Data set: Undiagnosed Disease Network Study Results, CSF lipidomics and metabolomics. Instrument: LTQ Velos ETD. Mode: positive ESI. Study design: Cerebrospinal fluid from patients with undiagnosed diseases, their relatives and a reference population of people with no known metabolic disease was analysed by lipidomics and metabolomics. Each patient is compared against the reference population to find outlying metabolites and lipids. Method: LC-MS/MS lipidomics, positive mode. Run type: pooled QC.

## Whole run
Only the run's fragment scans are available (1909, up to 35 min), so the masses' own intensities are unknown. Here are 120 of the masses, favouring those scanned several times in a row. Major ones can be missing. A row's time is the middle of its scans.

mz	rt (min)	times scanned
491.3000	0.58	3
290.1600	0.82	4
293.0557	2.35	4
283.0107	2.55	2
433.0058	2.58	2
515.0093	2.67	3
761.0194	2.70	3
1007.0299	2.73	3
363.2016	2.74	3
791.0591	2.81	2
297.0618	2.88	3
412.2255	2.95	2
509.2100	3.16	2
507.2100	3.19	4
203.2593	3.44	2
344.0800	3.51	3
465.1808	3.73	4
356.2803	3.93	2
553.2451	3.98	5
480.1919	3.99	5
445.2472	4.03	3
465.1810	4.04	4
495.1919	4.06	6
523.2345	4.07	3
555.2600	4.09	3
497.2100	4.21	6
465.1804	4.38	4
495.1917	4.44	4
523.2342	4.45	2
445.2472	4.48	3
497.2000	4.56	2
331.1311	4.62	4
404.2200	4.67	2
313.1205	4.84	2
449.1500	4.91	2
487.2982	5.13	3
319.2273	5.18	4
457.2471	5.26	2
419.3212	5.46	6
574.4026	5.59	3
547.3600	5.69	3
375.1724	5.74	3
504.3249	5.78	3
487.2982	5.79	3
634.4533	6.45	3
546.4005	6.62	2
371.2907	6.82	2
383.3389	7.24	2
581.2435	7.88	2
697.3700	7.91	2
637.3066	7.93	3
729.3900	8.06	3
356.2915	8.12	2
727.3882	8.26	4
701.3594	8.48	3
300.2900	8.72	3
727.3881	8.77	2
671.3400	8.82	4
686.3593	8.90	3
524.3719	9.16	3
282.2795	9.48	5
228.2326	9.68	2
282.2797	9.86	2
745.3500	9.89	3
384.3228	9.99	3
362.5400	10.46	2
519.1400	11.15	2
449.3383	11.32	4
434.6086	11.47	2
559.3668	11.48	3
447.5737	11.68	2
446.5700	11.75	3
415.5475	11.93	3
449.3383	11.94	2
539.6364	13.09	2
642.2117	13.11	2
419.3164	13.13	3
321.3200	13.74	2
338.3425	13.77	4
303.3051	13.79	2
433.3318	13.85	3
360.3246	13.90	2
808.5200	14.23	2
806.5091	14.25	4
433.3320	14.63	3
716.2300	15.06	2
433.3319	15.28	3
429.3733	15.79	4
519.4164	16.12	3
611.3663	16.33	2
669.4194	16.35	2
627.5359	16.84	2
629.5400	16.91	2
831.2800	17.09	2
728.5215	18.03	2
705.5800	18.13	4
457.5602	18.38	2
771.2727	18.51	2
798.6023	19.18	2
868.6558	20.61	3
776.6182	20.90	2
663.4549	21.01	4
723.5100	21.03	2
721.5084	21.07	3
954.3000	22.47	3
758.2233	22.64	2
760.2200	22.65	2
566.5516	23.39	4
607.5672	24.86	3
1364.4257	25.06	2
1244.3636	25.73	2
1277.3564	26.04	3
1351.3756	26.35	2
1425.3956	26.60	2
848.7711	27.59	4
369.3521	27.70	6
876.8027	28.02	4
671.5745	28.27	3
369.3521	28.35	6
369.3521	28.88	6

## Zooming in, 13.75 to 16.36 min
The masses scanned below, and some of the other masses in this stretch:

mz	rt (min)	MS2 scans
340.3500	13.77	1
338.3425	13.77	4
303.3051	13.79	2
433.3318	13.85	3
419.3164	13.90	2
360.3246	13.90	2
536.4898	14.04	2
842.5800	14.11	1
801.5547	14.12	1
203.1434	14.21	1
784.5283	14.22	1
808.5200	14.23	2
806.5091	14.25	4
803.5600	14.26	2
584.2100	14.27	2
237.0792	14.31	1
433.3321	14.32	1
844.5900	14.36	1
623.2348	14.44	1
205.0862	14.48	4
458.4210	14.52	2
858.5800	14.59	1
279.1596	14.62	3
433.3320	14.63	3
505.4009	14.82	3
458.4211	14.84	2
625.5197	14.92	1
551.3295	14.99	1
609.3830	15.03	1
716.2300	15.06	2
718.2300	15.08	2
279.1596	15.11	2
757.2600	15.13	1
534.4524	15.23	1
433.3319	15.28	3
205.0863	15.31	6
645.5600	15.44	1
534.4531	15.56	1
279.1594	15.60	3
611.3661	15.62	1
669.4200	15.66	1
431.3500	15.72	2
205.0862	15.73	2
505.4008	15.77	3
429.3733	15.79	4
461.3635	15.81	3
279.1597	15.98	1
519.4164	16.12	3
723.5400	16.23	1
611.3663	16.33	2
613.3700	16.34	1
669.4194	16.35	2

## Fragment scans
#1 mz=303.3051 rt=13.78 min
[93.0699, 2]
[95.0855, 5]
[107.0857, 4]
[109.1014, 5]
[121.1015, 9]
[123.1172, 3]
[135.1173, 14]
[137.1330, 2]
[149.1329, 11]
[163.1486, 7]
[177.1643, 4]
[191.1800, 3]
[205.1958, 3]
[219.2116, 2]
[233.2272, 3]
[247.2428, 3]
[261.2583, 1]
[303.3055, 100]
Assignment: Composition C22H39+; not identified further.
Fragment ions: 93.0699 = C7H9+; 95.0855 = C7H11+; 107.0857 = C8H11+ (C14H28 lost); 109.1014 = C8H13+ (C14H26 lost); 121.1015 = C9H13+ (C13H26 lost); 123.1172 = C9H15+ (C13H24 lost); 135.1173 = C10H15+ (C12H24 lost); 137.1330 = C10H17+ (C12H22 lost); 149.1329 = C11H17+ (C11H22 lost); 163.1486 = C12H19+ (C10H20 lost); 177.1643 = C13H21+ (C9H18 lost); 191.1800 = C14H23+ (C8H16 lost); 205.1958 = C15H25+ (C7H14 lost); 219.2116 = C16H27+ (C6H12 lost); 233.2272 = C17H29+ (C5H10 lost); 247.2428 = C18H31+ (C4H8 lost); 261.2583 = C19H33+ (C3H6 lost); 303.3055 = C22H39+ precursor

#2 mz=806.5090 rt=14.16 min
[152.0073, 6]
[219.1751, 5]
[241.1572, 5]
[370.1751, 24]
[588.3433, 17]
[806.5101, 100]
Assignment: [M+Na]+ of C48H69N3O6; a weak lead is CC(C)Cc1cc(Cn2c(=O)n(Cc3cc(CC(C)C)c(O)c(C(C)(C)C)c3)c(=O)n(Cc3cc(CC(C)C)c(O)c(C(C)(C)C)c3)c2=O)cc(C(C)(C)C)c1O or something close to it. Likely class: Benzene and substituted derivatives.
Fragment ions: 152.0073 = C3H3N3NaO3+; 219.1751 = C15H23O+; 241.1572 = C15H22NaO+; 370.1751 = C18H25N3NaO4+; 806.5101 = C48H69N3NaO6+ precursor

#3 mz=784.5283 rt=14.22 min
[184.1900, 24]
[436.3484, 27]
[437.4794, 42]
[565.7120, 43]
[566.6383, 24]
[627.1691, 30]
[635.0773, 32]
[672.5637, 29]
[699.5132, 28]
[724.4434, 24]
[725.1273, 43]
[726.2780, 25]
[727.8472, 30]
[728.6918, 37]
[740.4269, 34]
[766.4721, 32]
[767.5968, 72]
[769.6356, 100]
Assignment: Comes out with scan 2, and together they fit one molecule, C48H69N3O6, as [M+Na]+ there and [M+H]+ here. The ion is then C48H70N3O6+.

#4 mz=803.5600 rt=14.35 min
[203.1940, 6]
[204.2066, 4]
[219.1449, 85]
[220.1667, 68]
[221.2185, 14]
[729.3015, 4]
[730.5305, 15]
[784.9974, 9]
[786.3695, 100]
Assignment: Tentative composition C48H73N4O6+. What was isolated is the M+2 isotope of that ion.

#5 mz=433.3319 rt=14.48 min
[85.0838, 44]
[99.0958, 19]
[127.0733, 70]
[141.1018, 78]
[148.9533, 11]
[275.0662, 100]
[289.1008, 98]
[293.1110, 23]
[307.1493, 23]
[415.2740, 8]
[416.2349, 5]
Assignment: Tentative composition C27H45O4+. This scan alone may not settle the call. Some main peaks are unassigned, so the spectrum may be mixed.

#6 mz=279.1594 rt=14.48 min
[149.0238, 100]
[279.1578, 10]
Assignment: [M+H]+ of C16H22O4; a weak lead is Dibutyl phthalate, CCCCOC(=O)c1ccccc1C(=O)OCCCC or something close to it. Likely class: Benzene and substituted derivatives.
Fragment ions: 149.0238 = C8H5O3+ (C8H18O lost); 279.1578 = C16H23O4+ precursor

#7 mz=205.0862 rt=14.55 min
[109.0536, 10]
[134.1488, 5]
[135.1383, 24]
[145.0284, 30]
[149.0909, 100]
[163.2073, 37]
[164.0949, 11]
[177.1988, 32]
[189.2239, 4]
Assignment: Tentative composition C12H13O3+. This scan alone may not settle the call. Some main peaks are unassigned, so the spectrum may be mixed.

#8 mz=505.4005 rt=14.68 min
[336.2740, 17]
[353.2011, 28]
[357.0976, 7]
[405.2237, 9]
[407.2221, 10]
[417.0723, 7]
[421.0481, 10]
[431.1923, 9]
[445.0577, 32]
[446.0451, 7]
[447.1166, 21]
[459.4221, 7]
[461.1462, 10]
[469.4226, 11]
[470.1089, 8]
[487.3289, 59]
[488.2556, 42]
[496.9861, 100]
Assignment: Tentative composition C30H53N2O4+. This scan alone may not settle the call. Some main peaks are unassigned, so the spectrum may be mixed.

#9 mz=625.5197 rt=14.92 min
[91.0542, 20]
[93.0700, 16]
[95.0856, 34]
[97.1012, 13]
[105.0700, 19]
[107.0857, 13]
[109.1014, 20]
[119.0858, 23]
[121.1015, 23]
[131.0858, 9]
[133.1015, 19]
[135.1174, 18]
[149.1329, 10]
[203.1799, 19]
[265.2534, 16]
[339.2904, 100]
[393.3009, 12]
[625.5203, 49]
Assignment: Likely formula C41H70O5 ([M+H-H2O]+, ion C41H69O4+). Likely class: Glycerolipids.
Fragment ions: 91.0542 = C7H7+; 93.0700 = C7H9+; 95.0856 = C7H11+; 97.1012 = C7H13+; 105.0700 = C8H9+; 107.0857 = C8H11+; 109.1014 = C8H13+; 119.0858 = C9H11+; 121.1015 = C9H13+; 131.0858 = C10H11+; 133.1015 = C10H13+; 135.1174 = C10H15+; 149.1329 = C11H17+; 203.1799 = C15H23+; 265.2534 = C18H33O+; 339.2904 = C21H39O3+; 393.3009 = C24H41O4+; 625.5203 = C41H69O4+ precursor

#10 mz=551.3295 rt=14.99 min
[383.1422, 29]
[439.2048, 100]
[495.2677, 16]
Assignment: Tentatively bis(2,4-ditert-butylphenyl) phenyl phosphate, CC(C)(C)c1ccc(OP(=O)(Oc2ccccc2)Oc2ccc(C(C)(C)C)cc2C(C)(C)C)c(C(C)(C)C)c1 (C34H47O4P, [M+H]+). Likely class: Organic phosphoric acids and derivatives.
Fragment ions: 383.1422 = C22H24O4P+ (C12H24 lost); 439.2048 = C26H32O4P+ (C8H16 lost); 495.2677 = C30H40O4P+ (C4H8 lost)
Possible structures for C34H47O4P [M+H]+ (probability): bis(2,4-ditert-butylphenyl) phenyl phosphate, CC(C)(C)c1ccc(OP(=O)(Oc2ccccc2)Oc2ccc(C(C)(C)C)cc2C(C)(C)C)c(C(C)(C)C)c1: 0.55; other: 0.45

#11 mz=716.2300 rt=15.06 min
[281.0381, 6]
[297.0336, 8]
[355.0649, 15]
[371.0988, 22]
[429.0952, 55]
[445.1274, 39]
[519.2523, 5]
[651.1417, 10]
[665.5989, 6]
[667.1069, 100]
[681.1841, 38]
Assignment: Likely siloxane background ion. This scan alone may not settle the call.

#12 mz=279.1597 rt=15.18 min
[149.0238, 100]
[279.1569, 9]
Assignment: [M+H]+ of C16H22O4; a weak lead is Dibutyl phthalate, CCCCOC(=O)c1ccccc1C(=O)OCCCC or something close to it. Likely class: Benzene and substituted derivatives.
Fragment ions: 149.0238 = C8H5O3+ (C8H18O lost); 279.1569 = C16H23O4+ precursor

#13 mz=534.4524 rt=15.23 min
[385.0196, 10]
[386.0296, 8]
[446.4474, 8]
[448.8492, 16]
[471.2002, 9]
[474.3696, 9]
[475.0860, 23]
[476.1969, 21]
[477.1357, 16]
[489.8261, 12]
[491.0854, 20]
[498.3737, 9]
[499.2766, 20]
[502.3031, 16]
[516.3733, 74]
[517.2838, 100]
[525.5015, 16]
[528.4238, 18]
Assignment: Tentative composition C33H60NO4+. Some main peaks are unassigned, so the spectrum may be mixed.

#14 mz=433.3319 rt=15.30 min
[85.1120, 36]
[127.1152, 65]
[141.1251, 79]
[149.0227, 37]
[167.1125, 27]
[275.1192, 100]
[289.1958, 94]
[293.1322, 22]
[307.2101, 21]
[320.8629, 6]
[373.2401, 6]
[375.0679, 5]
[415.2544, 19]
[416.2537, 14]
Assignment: Tentative composition C27H45O4+. This scan alone may not settle the call. Some main peaks are unassigned, so the spectrum may be mixed.

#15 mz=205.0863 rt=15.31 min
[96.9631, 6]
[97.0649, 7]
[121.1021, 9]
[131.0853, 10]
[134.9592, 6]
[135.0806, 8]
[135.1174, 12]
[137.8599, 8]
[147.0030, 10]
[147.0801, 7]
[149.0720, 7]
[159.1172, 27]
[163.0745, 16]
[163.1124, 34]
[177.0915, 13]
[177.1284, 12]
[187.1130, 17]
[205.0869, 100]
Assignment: Tentative composition C12H13O3+. This scan alone may not settle the call.

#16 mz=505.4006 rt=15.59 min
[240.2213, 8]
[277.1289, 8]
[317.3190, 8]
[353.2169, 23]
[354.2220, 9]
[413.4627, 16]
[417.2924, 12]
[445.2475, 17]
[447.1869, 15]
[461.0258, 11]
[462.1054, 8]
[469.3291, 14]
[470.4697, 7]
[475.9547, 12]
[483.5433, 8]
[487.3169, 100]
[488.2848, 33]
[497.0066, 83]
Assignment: Tentative composition C30H53N2O4+. This scan alone may not settle the call. Some main peaks are unassigned, so the spectrum may be mixed.

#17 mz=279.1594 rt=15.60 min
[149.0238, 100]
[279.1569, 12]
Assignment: Likely formula C16H22O4 ([M+H]+, ion C16H23O4+).
Fragment ions: 149.0238 = C8H5O3+ (C8H18O lost); 279.1569 = C16H23O4+ precursor

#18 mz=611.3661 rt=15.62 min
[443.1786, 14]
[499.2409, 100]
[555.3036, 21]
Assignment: Tentative composition C40H52O3P+. Likely class: Benzene and substituted derivatives.
Fragment ions: 443.1786 = C28H28O3P+ (C12H24 lost); 499.2409 = C32H36O3P+ (C8H16 lost); 555.3036 = C36H44O3P+ (C4H8 lost)
Possible structures for C40H51O3P [M+H]+ (probability): CC(C)(C)c1ccc(OP(Oc2ccc(-c3ccccc3)cc2)Oc2ccc(C(C)(C)C)cc2C(C)(C)C)c(C(C)(C)C)c1 (in silico): 0.10; other: 0.90

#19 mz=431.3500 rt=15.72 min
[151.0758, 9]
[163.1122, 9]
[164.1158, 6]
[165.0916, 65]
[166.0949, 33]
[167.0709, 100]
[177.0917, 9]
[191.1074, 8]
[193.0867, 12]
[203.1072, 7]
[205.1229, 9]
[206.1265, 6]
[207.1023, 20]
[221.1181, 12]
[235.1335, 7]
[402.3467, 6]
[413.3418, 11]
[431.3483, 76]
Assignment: Formula candidates: C23H47N2O5+, score 0.67. If right, neutral C23H46N2O5, [M+H]+. Assuming C23H47N2O5+: fragment formulas: 235.1335 C14H19O3+, 221.1181 C13H17O3+, 207.1023 C12H15O3+, 205.1229 C13H17O2+, 203.1072 C13H15O2+, 193.0867 C11H13O3+, 191.1074 C12H15O2+, 177.0917 C11H13O2+, 167.0709 C9H11O3+, 165.0916 C10H13O2+, 163.1122 C11H15O+, 151.0758 C9H11O2+.

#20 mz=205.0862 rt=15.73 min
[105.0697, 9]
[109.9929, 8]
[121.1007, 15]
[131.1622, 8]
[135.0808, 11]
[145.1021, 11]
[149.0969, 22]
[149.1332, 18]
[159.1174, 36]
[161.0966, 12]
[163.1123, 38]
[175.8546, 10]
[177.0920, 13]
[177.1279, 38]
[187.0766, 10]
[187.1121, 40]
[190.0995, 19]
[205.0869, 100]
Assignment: Tentative composition C12H13O3+. This scan alone may not settle the call.

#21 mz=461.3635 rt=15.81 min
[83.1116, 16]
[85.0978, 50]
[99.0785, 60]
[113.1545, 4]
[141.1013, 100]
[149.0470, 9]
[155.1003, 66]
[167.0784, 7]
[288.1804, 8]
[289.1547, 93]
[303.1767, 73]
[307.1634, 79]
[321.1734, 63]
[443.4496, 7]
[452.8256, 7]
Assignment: Tentative composition C29H49O4+. This scan alone may not settle the call. Some main peaks are unassigned, so the spectrum may be mixed.

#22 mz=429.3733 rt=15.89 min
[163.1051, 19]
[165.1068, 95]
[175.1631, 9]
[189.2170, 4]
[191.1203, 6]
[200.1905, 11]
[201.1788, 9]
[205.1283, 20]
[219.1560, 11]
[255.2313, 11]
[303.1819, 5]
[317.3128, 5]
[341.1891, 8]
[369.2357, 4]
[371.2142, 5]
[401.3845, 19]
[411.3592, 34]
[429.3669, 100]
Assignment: Tentative composition C29H49O2+.

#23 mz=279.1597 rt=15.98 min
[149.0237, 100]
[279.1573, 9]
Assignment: Likely formula C16H22O4 ([M+H]+, ion C16H23O4+). Likely class: Benzene and substituted derivatives.
Fragment ions: 149.0237 = C8H5O3+ (C8H18O lost); 279.1573 = C16H23O4+ precursor
Possible structures for C16H22O4 [M+H]+ (probability): Dibutyl phthalate, CCCCOC(=O)c1ccccc1C(=O)OCCCC: 0.30; Diisobutyl phthalate, CC(C)COC(=O)c1ccccc1C(=O)OCC(C)C: 0.07; Octyl hydrogen phthalate, CCCCCCCCOC(=O)c1ccccc1C(=O)O: 0.06; other: 0.57

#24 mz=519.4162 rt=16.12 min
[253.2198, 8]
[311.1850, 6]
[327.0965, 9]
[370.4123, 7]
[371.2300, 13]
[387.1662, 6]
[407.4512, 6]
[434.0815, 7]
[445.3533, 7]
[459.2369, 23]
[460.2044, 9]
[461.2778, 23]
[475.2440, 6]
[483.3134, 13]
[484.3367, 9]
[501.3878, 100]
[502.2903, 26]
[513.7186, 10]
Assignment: Tentative composition C31H55N2O4+. This scan alone may not settle the call.

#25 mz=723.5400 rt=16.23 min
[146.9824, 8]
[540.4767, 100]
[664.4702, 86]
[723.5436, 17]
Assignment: A weak lead: SM 34:2;O2, C39H77N2O6P, [M+Na]+.
Fragment ions: 146.9824 = C2H5NaO4P+; 664.4702 = C36H68NNaO6P+ (C3H9N lost); 723.5436 = C39H77N2NaO6P+ precursor

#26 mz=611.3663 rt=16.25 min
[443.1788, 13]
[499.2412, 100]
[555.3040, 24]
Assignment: Tentative composition C40H52O3P+.
Fragment ions: 443.1788 = C28H28O3P+ (C12H24 lost); 499.2412 = C32H36O3P+ (C8H16 lost); 555.3040 = C36H44O3P+ (C4H8 lost)
Possible structures for C40H51O3P [M+H]+ (probability): CC(C)(C)c1ccc(OP(Oc2ccc(-c3ccccc3)cc2)Oc2ccc(C(C)(C)C)cc2C(C)(C)C)c(C(C)(C)C)c1 (in silico): 0.10; other: 0.90

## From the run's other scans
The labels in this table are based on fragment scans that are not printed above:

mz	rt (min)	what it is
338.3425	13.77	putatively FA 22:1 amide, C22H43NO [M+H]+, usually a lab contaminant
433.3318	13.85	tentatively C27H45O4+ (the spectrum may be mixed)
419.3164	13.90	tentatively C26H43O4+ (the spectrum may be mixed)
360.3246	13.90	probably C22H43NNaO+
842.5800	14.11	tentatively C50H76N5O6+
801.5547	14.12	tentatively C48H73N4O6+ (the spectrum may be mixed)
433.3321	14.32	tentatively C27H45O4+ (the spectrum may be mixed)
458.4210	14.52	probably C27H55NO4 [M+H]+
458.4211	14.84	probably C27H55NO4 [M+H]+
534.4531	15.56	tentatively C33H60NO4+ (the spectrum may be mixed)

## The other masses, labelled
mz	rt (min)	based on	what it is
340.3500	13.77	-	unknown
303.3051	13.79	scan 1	C22H39+
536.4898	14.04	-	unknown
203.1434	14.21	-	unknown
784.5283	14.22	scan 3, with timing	probably [M+H]+ of the molecule that gives 806.5091 (C48H69N3O6), usually a lab contaminant
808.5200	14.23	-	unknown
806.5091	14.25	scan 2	tentatively CC(C)Cc1cc(Cn2c(=O)n(Cc3cc(CC(C)C)c(O)c(C(C)(C)C)c3)c(=O)n(Cc3cc(CC(C)C)c(O)c(C(C)(C)C)c3)c2=O)cc(C(C)(C)C)c1O or an isomer, C48H69N3O6 [M+Na]+, usually a lab contaminant
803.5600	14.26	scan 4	perhaps an isotope peak of C48H73N4O6+
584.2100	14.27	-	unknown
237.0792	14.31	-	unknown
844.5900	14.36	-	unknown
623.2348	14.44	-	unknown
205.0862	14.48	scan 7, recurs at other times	tentatively C12H13O3+ (the spectrum may be mixed) (perhaps background, or a peak's tail)
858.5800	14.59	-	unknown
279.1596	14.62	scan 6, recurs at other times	tentatively Dibutyl phthalate or an isomer, C16H22O4 [M+H]+, usually a lab contaminant (perhaps background, or a peak's tail)
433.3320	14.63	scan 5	tentatively C27H45O4+ (the spectrum may be mixed)
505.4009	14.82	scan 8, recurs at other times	tentatively C30H53N2O4+ (the spectrum may be mixed) (perhaps background, or a peak's tail)
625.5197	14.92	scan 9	probably C41H70O5 [M+H-H2O]+
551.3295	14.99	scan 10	tentatively bis(2,4-ditert-butylphenyl) phenyl phosphate, C34H47O4P [M+H]+, usually a lab contaminant
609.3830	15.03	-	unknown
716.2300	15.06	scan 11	probably a siloxane background ion
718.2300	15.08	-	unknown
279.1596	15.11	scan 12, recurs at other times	tentatively Dibutyl phthalate or an isomer, C16H22O4 [M+H]+, usually a lab contaminant (perhaps background, or a peak's tail)
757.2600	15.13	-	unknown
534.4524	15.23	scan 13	tentatively C33H60NO4+ (the spectrum may be mixed)
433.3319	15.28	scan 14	tentatively C27H45O4+ (the spectrum may be mixed)
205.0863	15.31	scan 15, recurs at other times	tentatively C12H13O3+ (perhaps background, or a peak's tail)
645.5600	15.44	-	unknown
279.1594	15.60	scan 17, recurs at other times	probably C16H22O4 [M+H]+ (perhaps background, or a peak's tail)
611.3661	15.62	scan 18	tentatively C40H52O3P+
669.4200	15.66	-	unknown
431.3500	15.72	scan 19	unknown
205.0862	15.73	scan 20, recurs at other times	tentatively C12H13O3+ (perhaps background, or a peak's tail)
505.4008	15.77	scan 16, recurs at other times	tentatively C30H53N2O4+ (the spectrum may be mixed) (perhaps background, or a peak's tail)
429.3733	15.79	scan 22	tentatively C29H49O2+
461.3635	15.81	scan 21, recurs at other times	tentatively C29H49O4+ (the spectrum may be mixed) (perhaps background, or a peak's tail)
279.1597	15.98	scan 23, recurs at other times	probably C16H22O4 [M+H]+ (perhaps background, or a peak's tail)
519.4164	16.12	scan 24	tentatively C31H55N2O4+
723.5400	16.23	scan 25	tentatively SM 34:2;O2, C39H77N2O6P [M+Na]+
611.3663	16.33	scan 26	tentatively C40H52O3P+
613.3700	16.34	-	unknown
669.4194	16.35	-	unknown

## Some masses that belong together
- At 14.25 min, 2 masses probably come from one molecule, tentatively CC(C)Cc1cc(Cn2c(=O)n(Cc3cc(CC(C)C)c(O)c(C(C)(C)C)c3)c(=O)n(Cc3cc(CC(C)C)c(O)c(C(C)(C)C)c3)c2=O)cc(C(C)(C)C)c1O or an isomer (C48H69N3O6), usually a lab contaminant: 806.5091 [M+Na]+ and 784.5283 [M+H]+.